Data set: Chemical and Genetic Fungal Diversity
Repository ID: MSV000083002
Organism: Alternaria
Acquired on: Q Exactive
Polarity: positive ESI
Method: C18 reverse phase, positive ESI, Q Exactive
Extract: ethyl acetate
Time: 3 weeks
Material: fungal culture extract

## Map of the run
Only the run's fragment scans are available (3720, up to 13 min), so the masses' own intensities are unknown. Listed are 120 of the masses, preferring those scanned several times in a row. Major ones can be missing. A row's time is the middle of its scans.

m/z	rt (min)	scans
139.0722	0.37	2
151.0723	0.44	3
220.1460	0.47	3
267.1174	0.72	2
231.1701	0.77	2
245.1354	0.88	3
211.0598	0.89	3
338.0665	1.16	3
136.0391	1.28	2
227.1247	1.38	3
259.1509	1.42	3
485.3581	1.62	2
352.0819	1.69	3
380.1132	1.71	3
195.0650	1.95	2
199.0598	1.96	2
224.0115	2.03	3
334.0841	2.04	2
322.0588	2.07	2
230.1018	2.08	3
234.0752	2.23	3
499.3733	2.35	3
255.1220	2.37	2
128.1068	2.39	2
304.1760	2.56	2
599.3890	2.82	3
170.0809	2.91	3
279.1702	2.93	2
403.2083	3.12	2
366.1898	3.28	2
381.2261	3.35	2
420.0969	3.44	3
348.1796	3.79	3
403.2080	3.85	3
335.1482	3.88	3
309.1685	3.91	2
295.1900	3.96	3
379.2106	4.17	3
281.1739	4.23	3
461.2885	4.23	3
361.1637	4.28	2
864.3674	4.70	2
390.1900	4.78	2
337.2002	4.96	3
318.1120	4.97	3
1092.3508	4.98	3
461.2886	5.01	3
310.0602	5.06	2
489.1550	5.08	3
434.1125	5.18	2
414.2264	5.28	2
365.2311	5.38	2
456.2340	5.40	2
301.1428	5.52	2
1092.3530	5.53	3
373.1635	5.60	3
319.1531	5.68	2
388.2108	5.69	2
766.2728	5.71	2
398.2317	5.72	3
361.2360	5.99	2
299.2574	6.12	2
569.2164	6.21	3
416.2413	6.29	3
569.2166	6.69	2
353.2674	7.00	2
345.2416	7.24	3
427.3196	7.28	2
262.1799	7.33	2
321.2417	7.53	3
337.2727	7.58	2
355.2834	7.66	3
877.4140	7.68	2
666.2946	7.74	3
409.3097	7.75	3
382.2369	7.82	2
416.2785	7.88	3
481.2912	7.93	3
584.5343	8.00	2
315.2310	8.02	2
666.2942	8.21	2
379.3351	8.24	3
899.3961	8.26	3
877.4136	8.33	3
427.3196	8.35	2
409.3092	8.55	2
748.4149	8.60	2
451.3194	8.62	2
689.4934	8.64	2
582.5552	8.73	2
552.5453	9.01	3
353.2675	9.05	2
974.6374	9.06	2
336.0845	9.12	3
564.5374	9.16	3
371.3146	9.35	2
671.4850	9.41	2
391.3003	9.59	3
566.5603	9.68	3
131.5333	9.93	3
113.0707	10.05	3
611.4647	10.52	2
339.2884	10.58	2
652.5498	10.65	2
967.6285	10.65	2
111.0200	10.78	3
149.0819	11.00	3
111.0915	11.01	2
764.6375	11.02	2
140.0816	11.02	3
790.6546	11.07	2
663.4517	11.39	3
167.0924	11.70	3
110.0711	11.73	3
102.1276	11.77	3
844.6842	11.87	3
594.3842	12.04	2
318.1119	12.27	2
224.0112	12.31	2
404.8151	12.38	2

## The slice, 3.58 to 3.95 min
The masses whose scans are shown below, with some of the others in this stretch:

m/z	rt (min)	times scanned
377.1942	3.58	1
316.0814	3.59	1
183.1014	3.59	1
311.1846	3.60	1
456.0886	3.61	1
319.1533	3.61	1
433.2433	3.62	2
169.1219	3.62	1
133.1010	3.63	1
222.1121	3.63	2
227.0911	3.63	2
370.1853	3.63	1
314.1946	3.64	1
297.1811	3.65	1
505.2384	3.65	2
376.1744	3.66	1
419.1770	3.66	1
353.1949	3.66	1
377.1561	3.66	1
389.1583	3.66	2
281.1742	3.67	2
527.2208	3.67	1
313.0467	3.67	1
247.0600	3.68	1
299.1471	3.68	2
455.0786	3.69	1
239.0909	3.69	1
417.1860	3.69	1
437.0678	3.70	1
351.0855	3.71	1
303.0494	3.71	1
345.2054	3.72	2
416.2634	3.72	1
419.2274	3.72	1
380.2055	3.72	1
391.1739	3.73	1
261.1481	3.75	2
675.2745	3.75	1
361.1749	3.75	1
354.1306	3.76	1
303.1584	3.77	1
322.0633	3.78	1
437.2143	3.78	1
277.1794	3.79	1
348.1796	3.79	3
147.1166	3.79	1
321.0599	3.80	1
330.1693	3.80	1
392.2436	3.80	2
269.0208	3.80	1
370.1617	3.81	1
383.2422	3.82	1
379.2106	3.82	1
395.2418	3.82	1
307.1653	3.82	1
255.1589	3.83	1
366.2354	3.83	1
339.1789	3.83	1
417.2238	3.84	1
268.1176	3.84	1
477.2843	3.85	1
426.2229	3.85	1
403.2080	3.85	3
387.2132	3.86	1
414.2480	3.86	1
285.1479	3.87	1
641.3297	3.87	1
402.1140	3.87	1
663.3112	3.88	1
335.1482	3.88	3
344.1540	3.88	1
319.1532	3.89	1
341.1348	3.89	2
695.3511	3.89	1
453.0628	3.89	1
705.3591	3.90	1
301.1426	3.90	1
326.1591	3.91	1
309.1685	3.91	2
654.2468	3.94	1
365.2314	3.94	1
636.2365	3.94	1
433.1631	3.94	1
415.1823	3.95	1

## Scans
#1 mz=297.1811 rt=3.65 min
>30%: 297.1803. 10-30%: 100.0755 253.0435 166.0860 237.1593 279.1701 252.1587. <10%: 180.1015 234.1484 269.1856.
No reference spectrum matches. No confident formula. Precursor loses H2O to 279.1701, CO to 269.1856, CH3NO to 252.1587, C2H4O2 to 237.1593. Low-mass fragments fit 100.0755 C5H10NO+.

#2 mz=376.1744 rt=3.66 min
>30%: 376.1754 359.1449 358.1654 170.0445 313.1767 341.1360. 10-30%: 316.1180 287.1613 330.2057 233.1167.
Composition C20H26NO6+; not identified further. (p = 0.96).
Fragment ions:
  376.1754 C20H26NO6+ (precursor)
  358.1654 C20H24NO5+ (loss of H2O)
  316.1180 C17H18NO5+ (loss of C3H8O)
  233.1167 C14H17O3+
  170.0445 C7H8NO4+

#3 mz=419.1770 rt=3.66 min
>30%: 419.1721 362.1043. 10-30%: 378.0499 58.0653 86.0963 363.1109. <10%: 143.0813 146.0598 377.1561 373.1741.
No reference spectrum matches. No confident formula. Low-mass fragments fit 143.0813 C6H11N2O2+, 86.0963 C5H12N+, 58.0653 C3H8N+. Commonly read as 86.0963 (leucine or isoleucine immonium), though other structures fit.

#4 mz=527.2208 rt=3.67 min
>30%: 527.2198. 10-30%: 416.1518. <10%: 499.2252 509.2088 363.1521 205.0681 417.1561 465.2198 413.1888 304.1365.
Best ion formula, uncertain: C22H36N2NaO11+. (p = 0.51).
Fragment ions:
  527.2198 C22H36N2NaO11+ (precursor)
  509.2088 C22H34N2NaO10+ (loss of H2O)
  499.2252 C21H36N2NaO10+ (loss of CO)
  465.2198 C21H34N2NaO8+ (loss of CH2O3)
  416.1518 C16H27NNaO10+
  413.1888 C17H30N2NaO8+
  363.1521 C16H24N2NaO6+
  304.1365 C11H23NNaO7+
  205.0681 C6H14NaO6+

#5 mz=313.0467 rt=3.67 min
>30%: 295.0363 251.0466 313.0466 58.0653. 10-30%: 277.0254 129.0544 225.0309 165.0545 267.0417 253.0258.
Likely formula C14H13ClO6 ([M+H]+, ion C14H14ClO6+). (p = 0.82).
Fragment ions:
  313.0466 C14H14ClO6+ (precursor)
  295.0363 C14H12ClO5+ (loss of H2O)
  277.0254 C14H10ClO4+ (loss of 2 H2O)
  267.0417 C13H12ClO4+ (loss of CH2O2)
  253.0258 C12H10ClO4+ (loss of C2H4O2)
  251.0466 C13H12ClO3+ (loss of CH2O3)
  225.0309 C11H10ClO3+ (loss of C3H4O3)
  165.0545 C9H9O3+
  129.0544 C6H9O3+

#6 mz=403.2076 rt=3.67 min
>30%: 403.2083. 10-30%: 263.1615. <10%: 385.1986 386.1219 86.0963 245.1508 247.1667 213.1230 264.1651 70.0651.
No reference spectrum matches. No confident formula. Low-mass fragments fit 86.0963 C5H12N+, 70.0651 C4H8N+. Commonly read as 86.0963 (leucine or isoleucine immonium), though other structures fit.

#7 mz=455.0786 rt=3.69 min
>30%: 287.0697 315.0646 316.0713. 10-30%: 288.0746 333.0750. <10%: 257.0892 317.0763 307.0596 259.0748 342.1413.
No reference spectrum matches. No confident formula.

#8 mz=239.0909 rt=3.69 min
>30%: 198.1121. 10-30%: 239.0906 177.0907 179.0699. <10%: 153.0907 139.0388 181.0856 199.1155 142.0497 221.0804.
Likely formula C12H14O5 ([M+H]+, ion C12H15O5+). Much of the strong signal is not assigned to this ion.

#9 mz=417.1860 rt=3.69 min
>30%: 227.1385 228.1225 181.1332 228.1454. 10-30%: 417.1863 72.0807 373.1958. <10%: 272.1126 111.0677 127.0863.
Best ion formula, uncertain: C21H30NaO7+. A better scan would help confirm this. Much of the strong signal is not assigned to this ion.

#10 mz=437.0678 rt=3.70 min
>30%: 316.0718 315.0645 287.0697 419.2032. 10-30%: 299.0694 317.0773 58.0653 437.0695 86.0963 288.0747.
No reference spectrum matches. Candidate ion formulas, none certain: C15H21N2O9S2+ 0.15. Low-mass fragments fit 86.0963 C5H12N+, 58.0653 C3H8N+.

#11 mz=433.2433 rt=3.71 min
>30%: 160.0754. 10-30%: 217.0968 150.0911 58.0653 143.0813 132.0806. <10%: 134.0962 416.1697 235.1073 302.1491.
Best ion formula, uncertain: C22H33N4O5+. (p = 0.67).
Structure candidates for C22H32N4O5 [M+H]+, most likely first:
  CC(C)CC1NC(=O)C(C)N(C)C(=O)CNC(=O)C(C(O)c2ccccc2)N(C)C1=O: 0.22
  not listed: 0.78
Fragment ions:
  302.1491 C16H20N3O3+
  235.1073 C12H15N2O3+
  217.0968 C12H13N2O2+
  160.0754 C10H10NO+
  150.0911 C9H12NO+
  143.0813 C6H11N2O2+
  134.0962 C9H12N+
  132.0806 C9H10N+
  58.0653 C3H8N+

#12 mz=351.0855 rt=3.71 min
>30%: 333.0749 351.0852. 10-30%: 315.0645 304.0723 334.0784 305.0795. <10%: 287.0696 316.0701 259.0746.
Likely formula C20H14O6 ([M+H]+, ion C20H15O6+). (p = 0.88).
Structure candidates for C20H14O6 [M+H]+, most likely first:
  4,7,8,9,10-pentahydroxy-8,9-dihydro-7H-perylen-3-one, O=C1C=Cc2c3ccc(O)c4c3c(c3ccc(O)c1c23)C(O)C(O)C4O: 0.23
  Stemphyltoxin II, O=C1CCC2(O)c3c(ccc(O)c31)-c1ccc(O)c3c1C2C1OC1C3=O: 0.20
  Alteichin, O=C1CC(O)C2c3c(ccc(O)c31)-c1ccc(O)c3c1C2(O)C=CC3=O: 0.16
  not listed: 0.41
Fragment ions:
  351.0852 C20H15O6+ (precursor)
  333.0749 C20H13O5+ (loss of H2O)
  315.0645 C20H11O4+ (loss of 2 H2O)
  305.0795 C19H13O4+ (loss of CH2O2)
  304.0723 C19H12O4+•
  287.0696 C19H11O3+ (loss of CH2O2 + H2O)

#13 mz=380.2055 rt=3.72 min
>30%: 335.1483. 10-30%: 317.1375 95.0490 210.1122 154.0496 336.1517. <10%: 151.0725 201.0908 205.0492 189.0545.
Likely formula C20H26O6 ([M+NH4]+, ion C20H30NO6+). A better scan would help confirm this. (p = 0.79).
Fragment ions:
  335.1483 C18H23O6+ (loss of C2H7N)
  317.1375 C18H21O5+
  210.1122 C11H16NO3+
  205.0492 C11H9O4+
  201.0908 C13H13O2+
  189.0545 C11H9O3+
  154.0496 C7H8NO3+
  95.0490 C6H7O+

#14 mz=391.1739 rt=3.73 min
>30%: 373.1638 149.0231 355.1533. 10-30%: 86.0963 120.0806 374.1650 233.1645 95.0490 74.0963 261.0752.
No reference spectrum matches. No confident formula. Precursor loses H2O to 373.1638, 2 H2O to 355.1533. Low-mass fragments fit 120.0806 C8H10N+, 95.0490 C6H7O+, 86.0963 C5H12N+, 74.0963 C4H12N+. Commonly read as 120.0806 (phenylalanine immonium), 86.0963 (leucine or isoleucine immonium), though other structures fit.

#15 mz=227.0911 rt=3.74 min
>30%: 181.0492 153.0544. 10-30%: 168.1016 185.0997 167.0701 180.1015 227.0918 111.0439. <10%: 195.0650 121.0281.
Best ion formula, uncertain: C11H15O5+. (p = 0.83).
Fragment ions:
  227.0918 C11H15O5+ (precursor)
  195.0650 C10H11O4+ (loss of CH4O)
  181.0492 C9H9O4+ (loss of C2H6O)
  167.0701 C9H11O3+ (loss of C2H4O2)
  153.0544 C8H9O3+ (loss of C3H6O2)
  121.0281 C7H5O2+
  111.0439 C6H7O2+

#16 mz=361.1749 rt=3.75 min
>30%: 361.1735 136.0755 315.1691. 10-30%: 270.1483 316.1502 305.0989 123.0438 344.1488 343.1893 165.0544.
Best ion formula, uncertain: C19H25N2O5+. (p = 0.56).
Fragment ions:
  361.1735 C19H25N2O5+ (precursor)
  344.1488 C19H22NO5+ (loss of NH3)
  315.1691 C18H23N2O3+ (loss of CH2O2)
  270.1483 C17H20NO2+ (loss of C2H5NO3)
  165.0544 C9H9O3+
  136.0755 C8H10NO+
  123.0438 C7H7O2+

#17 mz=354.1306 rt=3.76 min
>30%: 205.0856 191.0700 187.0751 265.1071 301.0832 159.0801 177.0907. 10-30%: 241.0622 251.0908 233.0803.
Probably not a sample metabolite as such: calcium adduct ion, CaC11H26N2O8+. (p = 0.66)

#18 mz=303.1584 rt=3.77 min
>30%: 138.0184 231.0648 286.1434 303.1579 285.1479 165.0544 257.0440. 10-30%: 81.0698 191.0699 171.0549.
Composition C18H23O4+; not identified further. A better scan would help confirm this. (p = 0.97).
Fragment ions:
  303.1579 C18H23O4+ (precursor)
  285.1479 C18H21O3+ (loss of H2O)
  231.0648 C13H11O4+ (loss of C5H12)
  191.0699 C11H11O3+
  165.0544 C9H9O3+
  81.0698 C6H9+

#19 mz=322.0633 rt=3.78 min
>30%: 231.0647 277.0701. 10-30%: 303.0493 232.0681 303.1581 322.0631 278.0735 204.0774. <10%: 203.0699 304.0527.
Likely formula C15H12O8 ([M+H]+, ion C15H13O8+). What was isolated is the M+1 isotope of that ion. (p = 0.86)

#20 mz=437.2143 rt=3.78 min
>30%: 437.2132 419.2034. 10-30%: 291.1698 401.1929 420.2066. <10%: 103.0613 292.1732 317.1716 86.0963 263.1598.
Likely formula C21H34O8 ([M+Na]+, ion C21H34NaO8+). (p = 0.96).
Fragment ions:
  437.2132 C21H34NaO8+ (precursor)
  419.2034 C21H32NaO7+ (loss of H2O)
  317.1716 C17H26NaO4+

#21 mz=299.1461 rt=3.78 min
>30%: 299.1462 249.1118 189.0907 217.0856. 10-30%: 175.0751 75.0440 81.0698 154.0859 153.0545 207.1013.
Best ion formula, uncertain: C13H24NaO6+. Another ion of the same compound would help confirm this. (p = 0.84).
Fragment ions:
  299.1462 C13H24NaO6+ (precursor)
  207.1013 C12H15O3+
  189.0907 C12H13O2+
  175.0751 C11H11O2+
  153.0545 C8H9O3+
  81.0698 C6H9+
  75.0440 C3H7O2+

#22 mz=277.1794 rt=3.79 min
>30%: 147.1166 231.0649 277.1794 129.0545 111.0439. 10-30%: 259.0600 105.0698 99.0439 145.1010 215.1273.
Composition C17H25O3+; not identified further. (p = 0.99).
Fragment ions:
  277.1794 C17H25O3+ (precursor)
  147.1166 C11H15+
  145.1010 C11H13+
  129.0545 C6H9O3+
  111.0439 C6H7O2+
  105.0698 C8H9+
  99.0439 C5H7O2+

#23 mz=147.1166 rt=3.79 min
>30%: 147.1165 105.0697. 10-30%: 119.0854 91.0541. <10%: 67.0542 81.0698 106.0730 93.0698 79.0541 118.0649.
Composition C11H15+; not identified further. (p = 1.00).
Fragment ions:
  147.1165 C11H15+ (precursor)
  119.0854 C9H11+ (loss of C2H4)
  105.0697 C8H9+ (loss of C3H6)
  93.0698 C7H9+ (loss of C4H6)
  91.0541 C7H7+ (loss of C4H8)
  81.0698 C6H9+ (loss of C5H6)
  79.0541 C6H7+ (loss of C5H8)
  67.0542 C5H7+ (loss of C6H8)

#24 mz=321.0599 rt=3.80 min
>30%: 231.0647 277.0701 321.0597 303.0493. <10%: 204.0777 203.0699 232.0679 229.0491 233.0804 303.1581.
Tentatively alternarian acid, COc1cc(O)c(C(=O)O)c(-c2c(C)cc(C(=O)O)oc2=O)c1 or a related isomer (C15H12O8, [M+H]+). (p = 0.55).
Structure candidates for C15H12O8 [M+H]+, most likely first:
  alternarian acid, COc1cc(O)c(C(=O)O)c(-c2c(C)cc(C(=O)O)oc2=O)c1: 0.10
  Alternatain B, COc1cc(O)c(C(=O)O)c(-c2cc(=O)oc(C(=O)O)c2C)c1: 0.05
  not listed: 0.85
Fragment ions:
  321.0597 C15H13O8+ (precursor)
  303.0493 C15H11O7+ (loss of H2O)
  277.0701 C14H13O6+ (loss of CO2)
  233.0804 C13H13O4+ (loss of C2O4)
  231.0647 C13H11O4+ (loss of C2H2O4)
  229.0491 C13H9O4+ (loss of C2H4O4)
  203.0699 C12H11O3+

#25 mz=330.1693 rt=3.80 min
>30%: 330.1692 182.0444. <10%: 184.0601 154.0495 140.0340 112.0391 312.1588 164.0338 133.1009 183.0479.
Composition C19H24NO4+; not identified further. (p = 1.00).
Fragment ions:
  330.1692 C19H24NO4+ (precursor)
  312.1588 C19H22NO3+ (loss of H2O)
  184.0601 C8H10NO4+
  182.0444 C8H8NO4+
  164.0338 C8H6NO3+
  154.0495 C7H8NO3+
  140.0340 C6H6NO3+
  133.1009 C10H13+
  112.0391 C5H6NO2+

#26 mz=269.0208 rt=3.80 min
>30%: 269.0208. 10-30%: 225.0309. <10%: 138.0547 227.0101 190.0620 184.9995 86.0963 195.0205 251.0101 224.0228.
Reads as metal adduct ion. (p = 0.59)

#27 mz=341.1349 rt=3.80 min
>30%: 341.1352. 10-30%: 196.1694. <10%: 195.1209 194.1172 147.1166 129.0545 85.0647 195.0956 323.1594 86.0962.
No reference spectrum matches. No confident formula. Low-mass fragments fit 147.1166 C11H15+, 129.0545 C6H9O3+, 86.0962 C5H12N+, 85.0647 C5H9O+.

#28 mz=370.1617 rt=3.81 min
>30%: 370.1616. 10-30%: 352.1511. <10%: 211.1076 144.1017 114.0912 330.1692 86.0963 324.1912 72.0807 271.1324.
Best ion formula, uncertain: C19H25NNaO5+. (p = 0.65).
Fragment ions:
  370.1616 C19H25NNaO5+ (precursor)
  352.1511 C19H23NNaO4+ (loss of H2O)
  330.1692 C19H24NO4+ (loss of HNaO)
  271.1324 C17H19O3+ (loss of C2H6NNaO2)
  144.1017 C7H14NO2+
  114.0912 C6H12NO+
  86.0963 C5H12N+
  72.0807 C4H10N+

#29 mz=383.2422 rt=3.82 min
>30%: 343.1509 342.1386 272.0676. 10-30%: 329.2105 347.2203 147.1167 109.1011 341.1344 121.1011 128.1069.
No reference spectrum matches. No confident formula. Precursor loses 2 H2O to 347.2203, 3 H2O to 329.2105. Low-mass fragments fit 147.1167 C11H15+, 128.1069 C7H14NO+, 121.1011 C9H13+, 109.1011 C8H13+.

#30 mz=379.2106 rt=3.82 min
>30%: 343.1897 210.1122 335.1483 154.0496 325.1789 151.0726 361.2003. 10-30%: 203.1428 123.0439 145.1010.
Likely formula C21H30O6 ([M+H]+, ion C21H31O6+). (p = 0.84).
Fragment ions:
  361.2003 C21H29O5+ (loss of H2O)
  343.1897 C21H27O4+ (loss of 2 H2O)
  335.1483 C18H23O6+ (loss of C3H8)
  325.1789 C21H25O3+ (loss of 3 H2O)
  203.1428 C14H19O+
  145.1010 C11H13+
  123.0439 C7H7O2+

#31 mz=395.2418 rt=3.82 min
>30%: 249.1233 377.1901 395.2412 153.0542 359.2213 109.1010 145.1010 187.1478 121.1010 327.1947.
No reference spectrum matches. No confident formula. Precursor loses 2 H2O to 359.2213. Low-mass fragments fit 153.0542 C8H9O3+, 145.1010 C11H13+, 121.1010 C9H13+, 109.1010 C8H13+.

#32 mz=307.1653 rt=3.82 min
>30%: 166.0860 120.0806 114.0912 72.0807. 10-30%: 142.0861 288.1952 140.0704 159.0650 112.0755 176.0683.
Tentatively Acetyl-valyl-phenylalanine, CC(=O)NC(C(=O)NC(Cc1ccccc1)C(=O)O)C(C)C or a related isomer (C16H22N2O4, [M+H]+). (p = 0.53). Class: Carboxylic acids and derivatives.
Fragment ions:
  166.0860 C9H12NO2+
  159.0650 C7H11O4+
  142.0861 C7H12NO2+
  140.0704 C7H10NO2+
  120.0806 C8H10N+
  114.0912 C6H12NO+
  112.0755 C6H10NO+
  72.0807 C4H10N+

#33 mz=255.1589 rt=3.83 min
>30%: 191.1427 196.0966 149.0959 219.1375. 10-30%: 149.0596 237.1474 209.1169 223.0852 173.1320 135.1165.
Likely formula C14H22O4 ([M+H]+, ion C14H23O4+). (p = 0.92).
Fragment ions:
  237.1474 C14H21O3+ (loss of H2O)
  219.1375 C14H19O2+ (loss of 2 H2O)
  209.1169 C12H17O3+ (loss of C2H6O)
  191.1427 C13H19O+ (loss of CH2O2 + H2O)
  173.1320 C13H17+
  149.0959 C10H13O+
  135.1165 C10H15+

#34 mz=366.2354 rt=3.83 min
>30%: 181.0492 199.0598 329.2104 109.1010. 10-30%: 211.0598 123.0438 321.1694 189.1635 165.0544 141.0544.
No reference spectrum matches. No confident formula. Low-mass fragments fit 141.0544 C7H9O3+, 123.0438 C7H7O2+, 109.1010 C8H13+.

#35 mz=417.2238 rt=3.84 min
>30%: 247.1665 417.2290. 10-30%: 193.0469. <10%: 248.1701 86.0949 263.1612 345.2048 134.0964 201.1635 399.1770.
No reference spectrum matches. No confident formula.

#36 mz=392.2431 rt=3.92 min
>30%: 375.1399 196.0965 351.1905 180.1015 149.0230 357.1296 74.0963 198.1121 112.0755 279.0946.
Likely formula C22H33NO5 ([M+H]+, ion C22H34NO5+). A better scan would help confirm this. (p = 0.74).
Fragment ions:
  198.1121 C10H16NO3+
  196.0965 C10H14NO3+
  180.1015 C10H14NO2+
  149.0230 C8H5O3+
  112.0755 C6H10NO+
  74.0963 C4H12N+

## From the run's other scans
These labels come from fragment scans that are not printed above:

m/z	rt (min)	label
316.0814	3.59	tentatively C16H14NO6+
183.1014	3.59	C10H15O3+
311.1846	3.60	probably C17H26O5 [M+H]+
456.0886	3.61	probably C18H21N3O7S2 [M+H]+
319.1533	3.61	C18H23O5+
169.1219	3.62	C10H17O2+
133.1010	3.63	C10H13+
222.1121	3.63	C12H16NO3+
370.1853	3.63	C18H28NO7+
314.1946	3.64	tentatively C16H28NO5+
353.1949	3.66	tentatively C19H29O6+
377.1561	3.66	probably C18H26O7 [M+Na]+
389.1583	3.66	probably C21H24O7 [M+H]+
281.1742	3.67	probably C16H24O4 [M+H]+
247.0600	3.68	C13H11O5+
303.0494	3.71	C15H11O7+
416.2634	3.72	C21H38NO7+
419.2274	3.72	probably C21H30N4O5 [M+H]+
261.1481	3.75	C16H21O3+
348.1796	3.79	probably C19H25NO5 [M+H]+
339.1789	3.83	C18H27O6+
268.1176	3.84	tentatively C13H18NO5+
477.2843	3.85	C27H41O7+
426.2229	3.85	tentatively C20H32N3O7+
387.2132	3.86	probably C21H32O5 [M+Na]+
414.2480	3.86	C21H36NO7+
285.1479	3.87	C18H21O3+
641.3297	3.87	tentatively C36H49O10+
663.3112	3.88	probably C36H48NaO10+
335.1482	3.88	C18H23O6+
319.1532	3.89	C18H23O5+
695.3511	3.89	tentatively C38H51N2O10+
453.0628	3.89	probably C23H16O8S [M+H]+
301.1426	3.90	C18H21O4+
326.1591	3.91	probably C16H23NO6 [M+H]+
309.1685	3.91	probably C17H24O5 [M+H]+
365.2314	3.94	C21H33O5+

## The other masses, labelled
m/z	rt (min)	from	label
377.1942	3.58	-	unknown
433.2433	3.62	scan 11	tentatively C22H33N4O5+
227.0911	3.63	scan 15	tentatively C11H15O5+
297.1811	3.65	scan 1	unknown
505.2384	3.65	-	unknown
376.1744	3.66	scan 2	C20H26NO6+
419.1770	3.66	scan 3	unknown
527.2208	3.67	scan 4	tentatively C22H36N2NaO11+
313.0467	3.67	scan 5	probably C14H13ClO6 [M+H]+
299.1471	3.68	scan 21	tentatively C13H24NaO6+
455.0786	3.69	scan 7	unknown
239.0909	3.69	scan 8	probably C12H14O5 [M+H]+ (the spectrum may be mixed)
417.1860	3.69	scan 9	tentatively C21H30NaO7+ (the spectrum may be mixed)
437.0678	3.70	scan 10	unknown
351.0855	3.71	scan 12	probably C20H14O6 [M+H]+
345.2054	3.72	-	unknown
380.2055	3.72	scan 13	probably C20H26O6 [M+NH4]+
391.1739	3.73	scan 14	unknown
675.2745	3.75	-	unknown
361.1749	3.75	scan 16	tentatively C19H25N2O5+
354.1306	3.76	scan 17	probably a calcium adduct ion
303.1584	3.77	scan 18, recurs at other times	probably C18H23O4+ (perhaps background, or a peak's tail)
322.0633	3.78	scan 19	perhaps an isotope peak of C15H13O8+
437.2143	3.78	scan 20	probably C21H34O8 [M+Na]+
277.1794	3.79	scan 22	C17H25O3+
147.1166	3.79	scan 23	C11H15+
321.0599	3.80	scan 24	tentatively alternarian acid or an isomer, C15H12O8 [M+H]+
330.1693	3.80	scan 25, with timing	probably [M+H-H2O]+ of the molecule that gives 348.1796 (C19H25NO5)
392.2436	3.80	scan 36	probably C22H33NO5 [M+H]+
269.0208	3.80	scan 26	probably a metal adduct ion
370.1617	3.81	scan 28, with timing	probably [M+Na]+ of the molecule that gives 348.1796 (C19H25NO5)
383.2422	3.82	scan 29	unknown
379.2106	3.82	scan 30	probably C21H30O6 [M+H]+
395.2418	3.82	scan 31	unknown
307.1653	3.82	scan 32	tentatively Acetyl-valyl-phenylalanine or an isomer, C16H22N2O4 [M+H]+
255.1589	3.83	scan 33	probably C14H22O4 [M+H]+
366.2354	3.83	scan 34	unknown
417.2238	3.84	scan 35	unknown
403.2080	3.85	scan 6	unknown
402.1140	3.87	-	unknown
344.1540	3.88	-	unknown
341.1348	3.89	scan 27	unknown
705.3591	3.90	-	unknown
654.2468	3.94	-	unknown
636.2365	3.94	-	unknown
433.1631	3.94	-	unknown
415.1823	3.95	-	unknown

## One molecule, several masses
- At 3.79 min, 3 masses probably come from one molecule, C19H25NO5: 348.1796 [M+H]+, 370.1617 [M+Na]+ and 330.1693 [M+H-H2O]+.